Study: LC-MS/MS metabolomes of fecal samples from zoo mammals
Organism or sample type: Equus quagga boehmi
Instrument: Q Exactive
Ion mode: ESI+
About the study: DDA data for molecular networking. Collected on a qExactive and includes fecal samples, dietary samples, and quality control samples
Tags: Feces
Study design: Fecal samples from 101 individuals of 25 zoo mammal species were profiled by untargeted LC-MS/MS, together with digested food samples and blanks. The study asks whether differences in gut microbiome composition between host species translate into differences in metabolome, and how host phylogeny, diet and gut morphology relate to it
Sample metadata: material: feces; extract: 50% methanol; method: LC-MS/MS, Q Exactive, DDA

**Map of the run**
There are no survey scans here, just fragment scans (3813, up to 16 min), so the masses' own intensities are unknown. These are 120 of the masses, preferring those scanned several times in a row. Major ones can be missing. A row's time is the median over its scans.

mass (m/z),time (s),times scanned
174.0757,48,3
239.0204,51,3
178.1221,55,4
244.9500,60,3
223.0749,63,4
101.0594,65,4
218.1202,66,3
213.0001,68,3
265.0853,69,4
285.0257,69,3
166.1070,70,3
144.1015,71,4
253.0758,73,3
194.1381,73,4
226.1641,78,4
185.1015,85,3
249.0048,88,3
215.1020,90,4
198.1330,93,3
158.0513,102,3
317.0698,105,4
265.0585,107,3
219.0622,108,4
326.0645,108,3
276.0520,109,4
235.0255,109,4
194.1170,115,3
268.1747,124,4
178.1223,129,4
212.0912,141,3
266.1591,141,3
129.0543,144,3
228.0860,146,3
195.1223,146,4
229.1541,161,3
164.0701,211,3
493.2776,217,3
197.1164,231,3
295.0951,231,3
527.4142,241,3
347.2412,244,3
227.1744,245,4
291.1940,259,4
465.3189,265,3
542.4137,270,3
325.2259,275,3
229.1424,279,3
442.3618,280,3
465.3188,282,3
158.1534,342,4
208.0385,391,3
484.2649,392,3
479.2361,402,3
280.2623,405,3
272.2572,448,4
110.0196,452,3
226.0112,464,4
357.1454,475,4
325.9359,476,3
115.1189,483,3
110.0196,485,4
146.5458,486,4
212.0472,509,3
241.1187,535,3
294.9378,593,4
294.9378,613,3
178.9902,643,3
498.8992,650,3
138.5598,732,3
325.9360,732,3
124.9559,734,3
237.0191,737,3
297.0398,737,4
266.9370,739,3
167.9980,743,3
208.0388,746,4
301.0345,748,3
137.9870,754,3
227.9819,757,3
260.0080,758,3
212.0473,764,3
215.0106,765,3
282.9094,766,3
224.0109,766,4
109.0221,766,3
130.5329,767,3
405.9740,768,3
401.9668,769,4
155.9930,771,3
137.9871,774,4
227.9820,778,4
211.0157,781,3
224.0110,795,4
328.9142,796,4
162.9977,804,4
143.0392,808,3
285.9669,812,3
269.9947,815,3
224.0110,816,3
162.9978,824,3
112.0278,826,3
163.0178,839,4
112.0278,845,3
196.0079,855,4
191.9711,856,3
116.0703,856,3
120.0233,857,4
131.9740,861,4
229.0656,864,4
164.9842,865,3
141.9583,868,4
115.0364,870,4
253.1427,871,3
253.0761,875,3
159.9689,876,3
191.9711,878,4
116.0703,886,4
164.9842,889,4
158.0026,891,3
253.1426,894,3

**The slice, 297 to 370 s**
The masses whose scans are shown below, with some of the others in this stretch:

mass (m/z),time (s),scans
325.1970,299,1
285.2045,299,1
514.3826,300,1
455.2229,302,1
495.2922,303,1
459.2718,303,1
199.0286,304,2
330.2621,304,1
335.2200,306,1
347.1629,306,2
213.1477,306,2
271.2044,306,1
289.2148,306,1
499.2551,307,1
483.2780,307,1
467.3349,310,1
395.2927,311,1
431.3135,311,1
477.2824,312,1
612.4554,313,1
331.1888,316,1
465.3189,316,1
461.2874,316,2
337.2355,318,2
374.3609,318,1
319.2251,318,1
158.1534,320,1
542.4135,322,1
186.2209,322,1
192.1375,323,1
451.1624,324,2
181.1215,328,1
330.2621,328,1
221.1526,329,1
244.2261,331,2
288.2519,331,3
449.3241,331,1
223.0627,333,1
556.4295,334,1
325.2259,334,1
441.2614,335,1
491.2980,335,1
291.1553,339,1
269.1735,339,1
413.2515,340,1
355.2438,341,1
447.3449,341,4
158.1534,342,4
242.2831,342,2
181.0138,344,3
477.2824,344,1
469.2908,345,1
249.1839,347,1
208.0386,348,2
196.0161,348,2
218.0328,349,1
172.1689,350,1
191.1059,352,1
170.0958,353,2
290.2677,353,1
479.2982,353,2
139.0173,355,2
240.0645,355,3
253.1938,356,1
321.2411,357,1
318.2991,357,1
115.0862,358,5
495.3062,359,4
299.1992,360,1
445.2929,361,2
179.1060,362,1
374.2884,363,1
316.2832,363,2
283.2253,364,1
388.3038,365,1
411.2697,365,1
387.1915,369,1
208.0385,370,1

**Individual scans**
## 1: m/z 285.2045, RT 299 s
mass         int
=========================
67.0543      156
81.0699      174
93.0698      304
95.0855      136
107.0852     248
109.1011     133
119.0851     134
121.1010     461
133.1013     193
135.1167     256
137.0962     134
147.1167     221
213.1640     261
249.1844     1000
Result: Ion formula C16H29O4+; adduct and structure open.
Peak formulas, by exact mass:
- m/z 67.0543 C5H7+
- m/z 81.0699 C6H9+
- m/z 93.0698 C7H9+
- m/z 95.0855 C7H11+
- m/z 107.0852 C8H11+
- m/z 109.1011 C8H13+
- m/z 119.0851 C9H11+
- m/z 121.1010 C9H13+
- m/z 133.1013 C10H13+
- m/z 135.1167 C10H15+
- m/z 137.0962 C9H13O+
- m/z 147.1167 C11H15+
- m/z 213.1640 C16H21+
- m/z 249.1844 C16H25O2+

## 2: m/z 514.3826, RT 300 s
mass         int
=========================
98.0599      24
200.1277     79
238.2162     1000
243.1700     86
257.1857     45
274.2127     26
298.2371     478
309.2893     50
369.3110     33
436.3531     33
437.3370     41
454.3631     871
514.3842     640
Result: Ion C27H52N3O6+, likely [M+H]+ of C27H51N3O6; structure open.
Peak formulas, by exact mass:
- m/z 200.1277 C10H18NO3+
- m/z 238.2162 C15H28NO+
- m/z 243.1700 C12H23N2O3+
- m/z 257.1857 C13H25N2O3+
- m/z 298.2371 C17H32NO3+
- m/z 309.2893 C19H37N2O+
- m/z 437.3370 C25H45N2O4+
- m/z 454.3631 C25H48N3O4+
- m/z 514.3842 C27H52N3O6+ (precursor)

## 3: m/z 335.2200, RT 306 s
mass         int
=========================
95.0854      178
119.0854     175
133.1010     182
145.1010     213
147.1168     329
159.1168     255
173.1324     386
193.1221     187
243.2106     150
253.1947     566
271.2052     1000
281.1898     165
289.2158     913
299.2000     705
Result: Ion C20H31O4+, likely [M+H]+ of C20H30O4; structure open.
Peak formulas, by exact mass:
- m/z 95.0854 C7H11+
- m/z 119.0854 C9H11+
- m/z 133.1010 C10H13+
- m/z 145.1010 C11H13+
- m/z 147.1168 C11H15+
- m/z 159.1168 C12H15+
- m/z 173.1324 C13H17+
- m/z 193.1221 C12H17O2+
- m/z 243.2106 C18H27+
- m/z 253.1947 C19H25+
- m/z 271.2052 C19H27O+
- m/z 281.1898 C20H25O+
- m/z 289.2158 C19H29O2+
- m/z 299.2000 C20H27O2+
Ranked candidates for C20H30O4 [M+H]+:
- 14% Agathic acid, C=C1CCC2C(C)(C(=O)O)CCCC2(C)C1CCC(C)=CC(=O)O
- 11% C=CC1(C)CC(O)C2(CCC3C(C)(C(=O)O)CCCC3(C)C2=O)C1
- 7% CC1(C(=O)O)CCCC2(C)C3CCC4CC3(CCC12)CC4C(=O)O
- 68% other

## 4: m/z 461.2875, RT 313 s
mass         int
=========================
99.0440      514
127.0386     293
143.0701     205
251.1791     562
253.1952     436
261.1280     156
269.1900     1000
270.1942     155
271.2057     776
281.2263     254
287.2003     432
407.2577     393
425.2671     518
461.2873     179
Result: Ion formula C27H41O6+; adduct and structure open. Likely class: Steroids and steroid derivatives.
Peak formulas, by exact mass:
- m/z 99.0440 C5H7O2+
- m/z 127.0386 C6H7O3+
- m/z 143.0701 C7H11O3+
- m/z 251.1791 C19H23+
- m/z 253.1952 C19H25+
- m/z 269.1900 C19H25O+
- m/z 271.2057 C19H27O+
- m/z 281.2263 C21H29+
- m/z 287.2003 C19H27O2+
- m/z 407.2577 C27H35O3+
- m/z 425.2671 C27H37O4+
- m/z 461.2873 C27H41O6+ (precursor)

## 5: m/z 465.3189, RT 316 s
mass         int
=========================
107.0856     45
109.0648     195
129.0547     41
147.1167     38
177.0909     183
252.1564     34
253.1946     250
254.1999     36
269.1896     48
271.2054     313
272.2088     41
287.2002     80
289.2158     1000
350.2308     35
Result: Ion formula C27H45O6+; adduct and structure open.
Peak formulas, by exact mass:
- m/z 107.0856 C8H11+
- m/z 109.0648 C7H9O+
- m/z 129.0547 C6H9O3+
- m/z 177.0909 C11H13O2+
- m/z 253.1946 C19H25+
- m/z 271.2054 C19H27O+
- m/z 287.2002 C19H27O2+
- m/z 289.2158 C19H29O2+

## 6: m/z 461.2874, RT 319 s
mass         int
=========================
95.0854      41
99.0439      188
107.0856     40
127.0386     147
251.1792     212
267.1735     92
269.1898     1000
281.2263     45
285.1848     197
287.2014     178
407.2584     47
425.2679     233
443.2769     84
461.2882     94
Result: Ion formula C27H41O6+; adduct and structure open. Likely class: Steroids and steroid derivatives.
Peak formulas, by exact mass:
- m/z 95.0854 C7H11+
- m/z 99.0439 C5H7O2+
- m/z 127.0386 C6H7O3+
- m/z 251.1792 C19H23+
- m/z 267.1735 C19H23O+
- m/z 269.1898 C19H25O+
- m/z 281.2263 C21H29+
- m/z 285.1848 C19H25O2+
- m/z 287.2014 C19H27O2+
- m/z 407.2584 C27H35O3+
- m/z 425.2679 C27H37O4+
- m/z 461.2882 C27H41O6+ (precursor)

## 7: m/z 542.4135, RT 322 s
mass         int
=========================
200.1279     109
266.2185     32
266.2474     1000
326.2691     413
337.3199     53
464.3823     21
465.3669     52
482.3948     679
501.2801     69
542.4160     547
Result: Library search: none. Candidate ion formulas, none certain: C29H56N3O6+ 0.52. The first would be C29H55N3O6 as [M+H]+. If C29H56N3O6+: assigned ions: 482.3948 C27H52N3O4+, 465.3669 C27H49N2O4+, 337.3199 C21H41N2O+, 326.2691 C19H36NO3+, 266.2474 C17H32NO+, 200.1279 C10H18NO3+. Losses from the precursor: C2H4O2 to 482.3948.

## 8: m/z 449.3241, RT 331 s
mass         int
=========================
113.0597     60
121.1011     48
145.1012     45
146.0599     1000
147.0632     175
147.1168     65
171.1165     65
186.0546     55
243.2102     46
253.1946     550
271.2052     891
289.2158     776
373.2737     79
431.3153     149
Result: Ion C27H45O5+, likely [M+H]+ of C27H44O5; structure open. Likely class: Steroids and steroid derivatives.
Peak formulas, by exact mass:
- m/z 113.0597 C6H9O2+
- m/z 121.1011 C9H13+
- m/z 145.1012 C11H13+
- m/z 147.1168 C11H15+
- m/z 171.1165 C13H15+
- m/z 243.2102 C18H27+
- m/z 271.2052 C19H27O+
- m/z 289.2158 C19H29O2+
- m/z 373.2737 C24H37O3+
- m/z 431.3153 C27H43O4+

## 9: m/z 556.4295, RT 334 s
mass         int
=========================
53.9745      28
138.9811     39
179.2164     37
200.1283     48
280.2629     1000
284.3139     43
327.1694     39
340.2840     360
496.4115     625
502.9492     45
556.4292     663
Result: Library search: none. Candidate ion formulas, none certain: C30H58N3O6+ 0.26. Losses from the precursor: C2H4O2 to 496.4115.

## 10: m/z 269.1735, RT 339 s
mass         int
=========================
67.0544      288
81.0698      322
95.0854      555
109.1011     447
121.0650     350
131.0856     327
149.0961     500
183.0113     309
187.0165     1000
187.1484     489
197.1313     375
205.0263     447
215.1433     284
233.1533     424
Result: Ion formula C15H25O4+; adduct and structure open.
Peak formulas, by exact mass:
- m/z 67.0544 C5H7+
- m/z 81.0698 C6H9+
- m/z 95.0854 C7H11+
- m/z 109.1011 C8H13+
- m/z 121.0650 C8H9O+
- m/z 131.0856 C10H11+
- m/z 149.0961 C10H13O+
- m/z 187.1484 C14H19+
- m/z 215.1433 C15H19O+
- m/z 233.1533 C15H21O2+

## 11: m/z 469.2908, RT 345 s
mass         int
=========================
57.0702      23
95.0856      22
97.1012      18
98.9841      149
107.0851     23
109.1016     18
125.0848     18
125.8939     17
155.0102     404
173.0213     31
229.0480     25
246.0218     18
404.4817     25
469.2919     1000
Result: Ion C22H46O8P+, likely [M+H]+ of C22H45O8P; structure open. Likely class: Glycerophospholipids.
Peak formulas, by exact mass:
- m/z 57.0702 C4H9+
- m/z 95.0856 C7H11+
- m/z 97.1012 C7H13+
- m/z 98.9841 H4O4P+
- m/z 107.0851 C8H11+
- m/z 109.1016 C8H13+
- m/z 155.0102 C3H8O5P+
- m/z 173.0213 C3H10O6P+
- m/z 229.0480 C6H14O7P+
- m/z 469.2919 C22H46O8P+ (precursor)

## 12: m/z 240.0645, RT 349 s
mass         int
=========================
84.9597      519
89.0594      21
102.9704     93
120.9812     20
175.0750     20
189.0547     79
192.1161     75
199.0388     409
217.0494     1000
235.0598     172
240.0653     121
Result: Reads as calcium adduct ion (CaC8H14N3O3+).

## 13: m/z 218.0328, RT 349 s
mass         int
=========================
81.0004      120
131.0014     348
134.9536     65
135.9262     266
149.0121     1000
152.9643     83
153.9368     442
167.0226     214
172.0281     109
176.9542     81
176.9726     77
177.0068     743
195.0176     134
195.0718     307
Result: Likely metal adduct ion. A better scan would help confirm this.

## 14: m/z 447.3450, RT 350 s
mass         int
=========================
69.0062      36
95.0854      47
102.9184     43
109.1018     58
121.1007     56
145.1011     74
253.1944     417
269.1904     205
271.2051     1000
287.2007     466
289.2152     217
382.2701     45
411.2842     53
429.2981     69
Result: Ion formula probably C28H47O4+.
Peak formulas, by exact mass:
- m/z 95.0854 C7H11+
- m/z 109.1018 C8H13+
- m/z 121.1007 C9H13+
- m/z 145.1011 C11H13+
- m/z 271.2051 C19H27O+
- m/z 287.2007 C19H27O2+
- m/z 289.2152 C19H29O2+

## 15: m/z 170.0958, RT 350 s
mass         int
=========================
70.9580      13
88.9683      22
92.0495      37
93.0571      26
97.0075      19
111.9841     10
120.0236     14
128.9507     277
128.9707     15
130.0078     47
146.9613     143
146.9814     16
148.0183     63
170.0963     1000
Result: Ion formula probably C12H12N+.

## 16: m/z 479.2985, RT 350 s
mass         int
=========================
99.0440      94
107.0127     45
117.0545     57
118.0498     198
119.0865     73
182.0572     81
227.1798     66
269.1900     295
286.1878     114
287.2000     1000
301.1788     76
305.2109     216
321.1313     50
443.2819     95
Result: Ion C27H43O7+, likely [M+H]+ of C27H42O7; structure open. Likely class: Steroids and steroid derivatives.
Peak formulas, by exact mass:
- m/z 99.0440 C5H7O2+
- m/z 117.0545 C5H9O3+
- m/z 227.1798 C17H23+
- m/z 269.1900 C19H25O+
- m/z 287.2000 C19H27O2+
- m/z 301.1788 C19H25O3+
- m/z 305.2109 C19H29O3+

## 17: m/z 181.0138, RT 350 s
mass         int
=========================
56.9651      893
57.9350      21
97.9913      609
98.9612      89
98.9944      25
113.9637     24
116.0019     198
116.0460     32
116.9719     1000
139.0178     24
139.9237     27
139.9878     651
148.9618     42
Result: Likely inorganic or metal-containing ion.

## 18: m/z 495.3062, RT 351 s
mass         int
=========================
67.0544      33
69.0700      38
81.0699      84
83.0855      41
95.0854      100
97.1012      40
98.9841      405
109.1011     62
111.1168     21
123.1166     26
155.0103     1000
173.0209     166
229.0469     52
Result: Ion C24H48O8P+, likely [M+H]+ of C24H47O8P; structure open. Likely class: Glycerophospholipids.
Peak formulas, by exact mass:
- m/z 81.0699 C6H9+
- m/z 83.0855 C6H11+
- m/z 95.0854 C7H11+
- m/z 98.9841 H4O4P+
- m/z 109.1011 C8H13+
- m/z 155.0103 C3H8O5P+
- m/z 173.0209 C3H10O6P+
- m/z 229.0469 C6H14O7P+

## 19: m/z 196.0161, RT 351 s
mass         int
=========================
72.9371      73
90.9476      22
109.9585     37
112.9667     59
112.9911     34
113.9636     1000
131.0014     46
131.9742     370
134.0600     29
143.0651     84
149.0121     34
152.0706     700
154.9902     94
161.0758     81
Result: Reads as iron adduct ion (FeC6H10N3O+).

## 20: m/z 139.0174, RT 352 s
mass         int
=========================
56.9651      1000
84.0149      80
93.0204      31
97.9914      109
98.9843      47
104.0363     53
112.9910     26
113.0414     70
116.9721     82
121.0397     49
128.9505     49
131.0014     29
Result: Reads as calcium adduct ion (CaC4H7N2O+).

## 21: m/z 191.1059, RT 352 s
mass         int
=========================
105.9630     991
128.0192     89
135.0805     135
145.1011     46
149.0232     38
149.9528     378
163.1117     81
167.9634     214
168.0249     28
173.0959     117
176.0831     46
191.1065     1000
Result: Ion formula probably C12H15O2+. Some main peaks are unassigned, so the spectrum may be mixed.

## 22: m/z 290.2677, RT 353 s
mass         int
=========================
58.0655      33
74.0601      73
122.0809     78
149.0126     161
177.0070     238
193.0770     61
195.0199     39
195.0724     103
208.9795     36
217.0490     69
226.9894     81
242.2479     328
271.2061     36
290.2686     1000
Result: Ion formula probably C16H36NO3+.

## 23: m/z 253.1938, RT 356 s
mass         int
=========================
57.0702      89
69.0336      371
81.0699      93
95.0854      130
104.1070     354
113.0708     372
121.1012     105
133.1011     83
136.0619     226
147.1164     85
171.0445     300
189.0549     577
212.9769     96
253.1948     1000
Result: Ion formula C19H25+; adduct and structure open. A better scan would help confirm this. Some main peaks are unassigned, so the spectrum may be mixed.

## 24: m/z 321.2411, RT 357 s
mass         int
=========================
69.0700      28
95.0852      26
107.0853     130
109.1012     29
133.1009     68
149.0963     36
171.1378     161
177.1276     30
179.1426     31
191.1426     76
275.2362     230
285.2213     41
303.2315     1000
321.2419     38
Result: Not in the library, but it fragments like FA 18:3;O offset by +26.0157 = +C2H2. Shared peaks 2, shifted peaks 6. Likely C20H32O3, observed as [M+H]+. The formula is firmer than the structure.
Peak formulas, by exact mass:
- m/z 177.1276 C12H17O+
- m/z 179.1426 C12H19O+
- m/z 191.1426 C13H19O+
- m/z 275.2362 C19H31O+
- m/z 285.2213 C20H29O+
- m/z 303.2315 C20H31O2+
- m/z 321.2419 C20H33O3+ (precursor)

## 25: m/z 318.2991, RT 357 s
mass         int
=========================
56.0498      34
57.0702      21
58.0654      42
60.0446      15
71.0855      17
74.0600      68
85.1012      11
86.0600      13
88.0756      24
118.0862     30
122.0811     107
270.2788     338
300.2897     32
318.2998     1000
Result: Tentatively N,N-bis(2-hydroxyethyl)tetradecan-1-amine oxide, CCCCCCCCCCCCCC[N+]([O-])(CCO)CCO or a related isomer (C18H39NO3, [M+H]+). Likely class: Organonitrogen compounds.
Peak formulas, by exact mass:
- m/z 56.0498 C3H6N+
- m/z 57.0702 C4H9+
- m/z 58.0654 C3H8N+
- m/z 60.0446 C2H6NO+
- m/z 71.0855 C5H11+
- m/z 74.0600 C3H8NO+
- m/z 88.0756 C4H10NO+
- m/z 118.0862 C5H12NO2+
- m/z 122.0811 C4H12NO3+
- m/z 270.2788 C17H36NO+
- m/z 300.2897 C18H38NO2+
- m/z 318.2998 C18H40NO3+ (precursor)

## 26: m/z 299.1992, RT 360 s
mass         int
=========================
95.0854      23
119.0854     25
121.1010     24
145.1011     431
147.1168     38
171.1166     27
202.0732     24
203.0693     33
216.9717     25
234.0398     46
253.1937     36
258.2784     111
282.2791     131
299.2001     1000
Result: Ion formula C20H27O2+; adduct and structure open. Possibly formed in the source.
Peak formulas, by exact mass:
- m/z 95.0854 C7H11+
- m/z 119.0854 C9H11+
- m/z 121.1010 C9H13+
- m/z 145.1011 C11H13+
- m/z 147.1168 C11H15+
- m/z 171.1166 C13H15+
- m/z 299.2001 C20H27O2+ (precursor)

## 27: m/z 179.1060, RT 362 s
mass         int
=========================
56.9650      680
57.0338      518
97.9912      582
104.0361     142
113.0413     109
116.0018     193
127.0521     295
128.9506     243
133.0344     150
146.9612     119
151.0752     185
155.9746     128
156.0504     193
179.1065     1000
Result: Ion formula probably C11H15O2+. This spectrum alone may not be enough to confirm it. Some main peaks are unassigned, so the spectrum may be mixed.

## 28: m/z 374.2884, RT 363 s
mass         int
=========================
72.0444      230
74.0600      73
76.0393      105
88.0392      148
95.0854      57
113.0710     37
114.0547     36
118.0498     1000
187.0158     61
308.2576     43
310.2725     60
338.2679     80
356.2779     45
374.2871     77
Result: Ion C20H40NO5+, likely [M+H]+ of C20H39NO5; structure open.
Peak formulas, by exact mass:
- m/z 72.0444 C3H6NO+
- m/z 74.0600 C3H8NO+
- m/z 76.0393 C2H6NO2+
- m/z 88.0392 C3H6NO2+
- m/z 95.0854 C7H11+
- m/z 118.0498 C4H8NO3+
- m/z 308.2576 C19H34NO2+
- m/z 338.2679 C20H36NO3+
- m/z 374.2871 C20H40NO5+ (precursor)

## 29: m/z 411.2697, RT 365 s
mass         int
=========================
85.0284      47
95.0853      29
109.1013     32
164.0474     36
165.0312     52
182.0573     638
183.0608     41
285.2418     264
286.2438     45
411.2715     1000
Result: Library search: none. Candidate ion formulas, none certain: C21H40NaO6+ 0.12. Small ions: 109.1013 C8H13+, 85.0284 C4H5O2+.

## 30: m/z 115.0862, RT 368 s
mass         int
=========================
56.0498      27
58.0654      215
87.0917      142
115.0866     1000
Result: Ion C5H11N2O+, likely [M+H]+ of C5H10N2O; structure open.
Peak formulas, by exact mass:
- m/z 56.0498 C3H6N+
- m/z 58.0654 C3H8N+
- m/z 87.0917 C4H11N2+
- m/z 115.0866 C5H11N2O+ (precursor)
Ranked candidates for C5H10N2O [M+H]+:
- 34% 1,3-Dimethyl-2-imidazolidinone, CN1CCN(C)C1=O
- 7% 1-methylpiperazin-2-one, CN1CCNCC1=O
- 59% other

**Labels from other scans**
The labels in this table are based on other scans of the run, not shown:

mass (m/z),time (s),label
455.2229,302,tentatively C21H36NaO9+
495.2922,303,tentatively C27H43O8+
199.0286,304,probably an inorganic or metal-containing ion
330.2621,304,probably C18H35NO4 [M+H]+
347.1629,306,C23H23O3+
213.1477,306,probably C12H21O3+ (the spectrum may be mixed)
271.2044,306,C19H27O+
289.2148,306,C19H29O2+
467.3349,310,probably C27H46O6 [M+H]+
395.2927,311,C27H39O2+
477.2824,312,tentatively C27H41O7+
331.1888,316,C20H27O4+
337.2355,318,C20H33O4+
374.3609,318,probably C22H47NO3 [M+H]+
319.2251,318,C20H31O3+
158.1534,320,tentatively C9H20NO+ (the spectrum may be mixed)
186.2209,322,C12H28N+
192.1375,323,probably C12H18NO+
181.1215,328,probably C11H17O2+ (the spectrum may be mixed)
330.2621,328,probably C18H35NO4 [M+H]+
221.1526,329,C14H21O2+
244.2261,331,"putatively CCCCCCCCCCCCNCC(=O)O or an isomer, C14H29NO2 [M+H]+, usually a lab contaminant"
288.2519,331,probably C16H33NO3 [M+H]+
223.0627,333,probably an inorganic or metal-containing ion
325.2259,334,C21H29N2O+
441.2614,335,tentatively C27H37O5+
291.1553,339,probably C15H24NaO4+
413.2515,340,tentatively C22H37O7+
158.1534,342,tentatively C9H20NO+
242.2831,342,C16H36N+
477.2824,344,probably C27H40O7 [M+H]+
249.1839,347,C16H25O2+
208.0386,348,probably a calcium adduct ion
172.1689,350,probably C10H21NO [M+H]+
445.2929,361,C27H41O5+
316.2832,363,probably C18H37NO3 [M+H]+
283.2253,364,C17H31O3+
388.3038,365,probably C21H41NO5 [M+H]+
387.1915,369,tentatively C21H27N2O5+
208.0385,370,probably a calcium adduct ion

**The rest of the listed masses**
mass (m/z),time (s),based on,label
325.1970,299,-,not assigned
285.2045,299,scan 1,C16H29O4+
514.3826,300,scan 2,probably C27H51N3O6 [M+H]+
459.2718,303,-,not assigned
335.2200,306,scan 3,probably C20H30O4 [M+H]+
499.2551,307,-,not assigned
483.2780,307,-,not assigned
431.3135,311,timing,probably [M+H-2H2O]+ of the molecule that gives 467.3349 (C27H46O6)
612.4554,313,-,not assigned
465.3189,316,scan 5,C27H45O6+
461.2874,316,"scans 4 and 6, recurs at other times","C27H41O6+ (perhaps background, or a peak's tail)"
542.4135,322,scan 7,not assigned
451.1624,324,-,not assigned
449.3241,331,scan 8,probably C27H44O5 [M+H]+
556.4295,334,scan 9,not assigned
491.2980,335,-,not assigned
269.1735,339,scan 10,C15H25O4+
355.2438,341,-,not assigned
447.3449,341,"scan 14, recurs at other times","tentatively C28H47O4+ (perhaps background, or a peak's tail)"
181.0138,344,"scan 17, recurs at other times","probably an inorganic or metal-containing ion (perhaps background, or a peak's tail)"
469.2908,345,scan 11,probably C22H45O8P [M+H]+
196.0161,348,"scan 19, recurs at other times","probably an iron adduct ion (perhaps background, or a peak's tail)"
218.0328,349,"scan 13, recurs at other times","probably a metal adduct ion (perhaps background, or a peak's tail)"
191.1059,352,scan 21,tentatively C12H15O2+ (the spectrum may be mixed)
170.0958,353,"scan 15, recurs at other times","tentatively C12H12N+ (perhaps background, or a peak's tail)"
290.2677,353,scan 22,tentatively C16H36NO3+
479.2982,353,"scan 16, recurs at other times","probably C27H42O7 [M+H]+ (perhaps background, or a peak's tail)"
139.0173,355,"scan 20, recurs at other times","probably a calcium adduct ion (perhaps background, or a peak's tail)"
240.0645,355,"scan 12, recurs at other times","probably a calcium adduct ion (perhaps background, or a peak's tail)"
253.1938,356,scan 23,probably C19H25+ (the spectrum may be mixed)
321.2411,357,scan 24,probably C20H32O3 [M+H]+
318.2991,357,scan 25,"tentatively N,N-bis(2-hydroxyethyl)tetradecan-1-amine oxide or an isomer, C18H39NO3 [M+H]+, usually a lab contaminant"
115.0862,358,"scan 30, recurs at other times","probably C5H10N2O [M+H]+ (perhaps background, or a peak's tail)"
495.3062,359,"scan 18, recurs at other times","probably C24H47O8P [M+H]+ (perhaps background, or a peak's tail)"
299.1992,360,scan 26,C20H27O2+
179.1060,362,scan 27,tentatively C11H15O2+ (the spectrum may be mixed)
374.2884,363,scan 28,probably C20H39NO5 [M+H]+
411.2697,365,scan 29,not assigned

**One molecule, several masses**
- At 310 s, 2 masses probably come from one molecule, C27H46O6: 467.3349 [M+H]+ and 431.3135 [M+H-2H2O]+.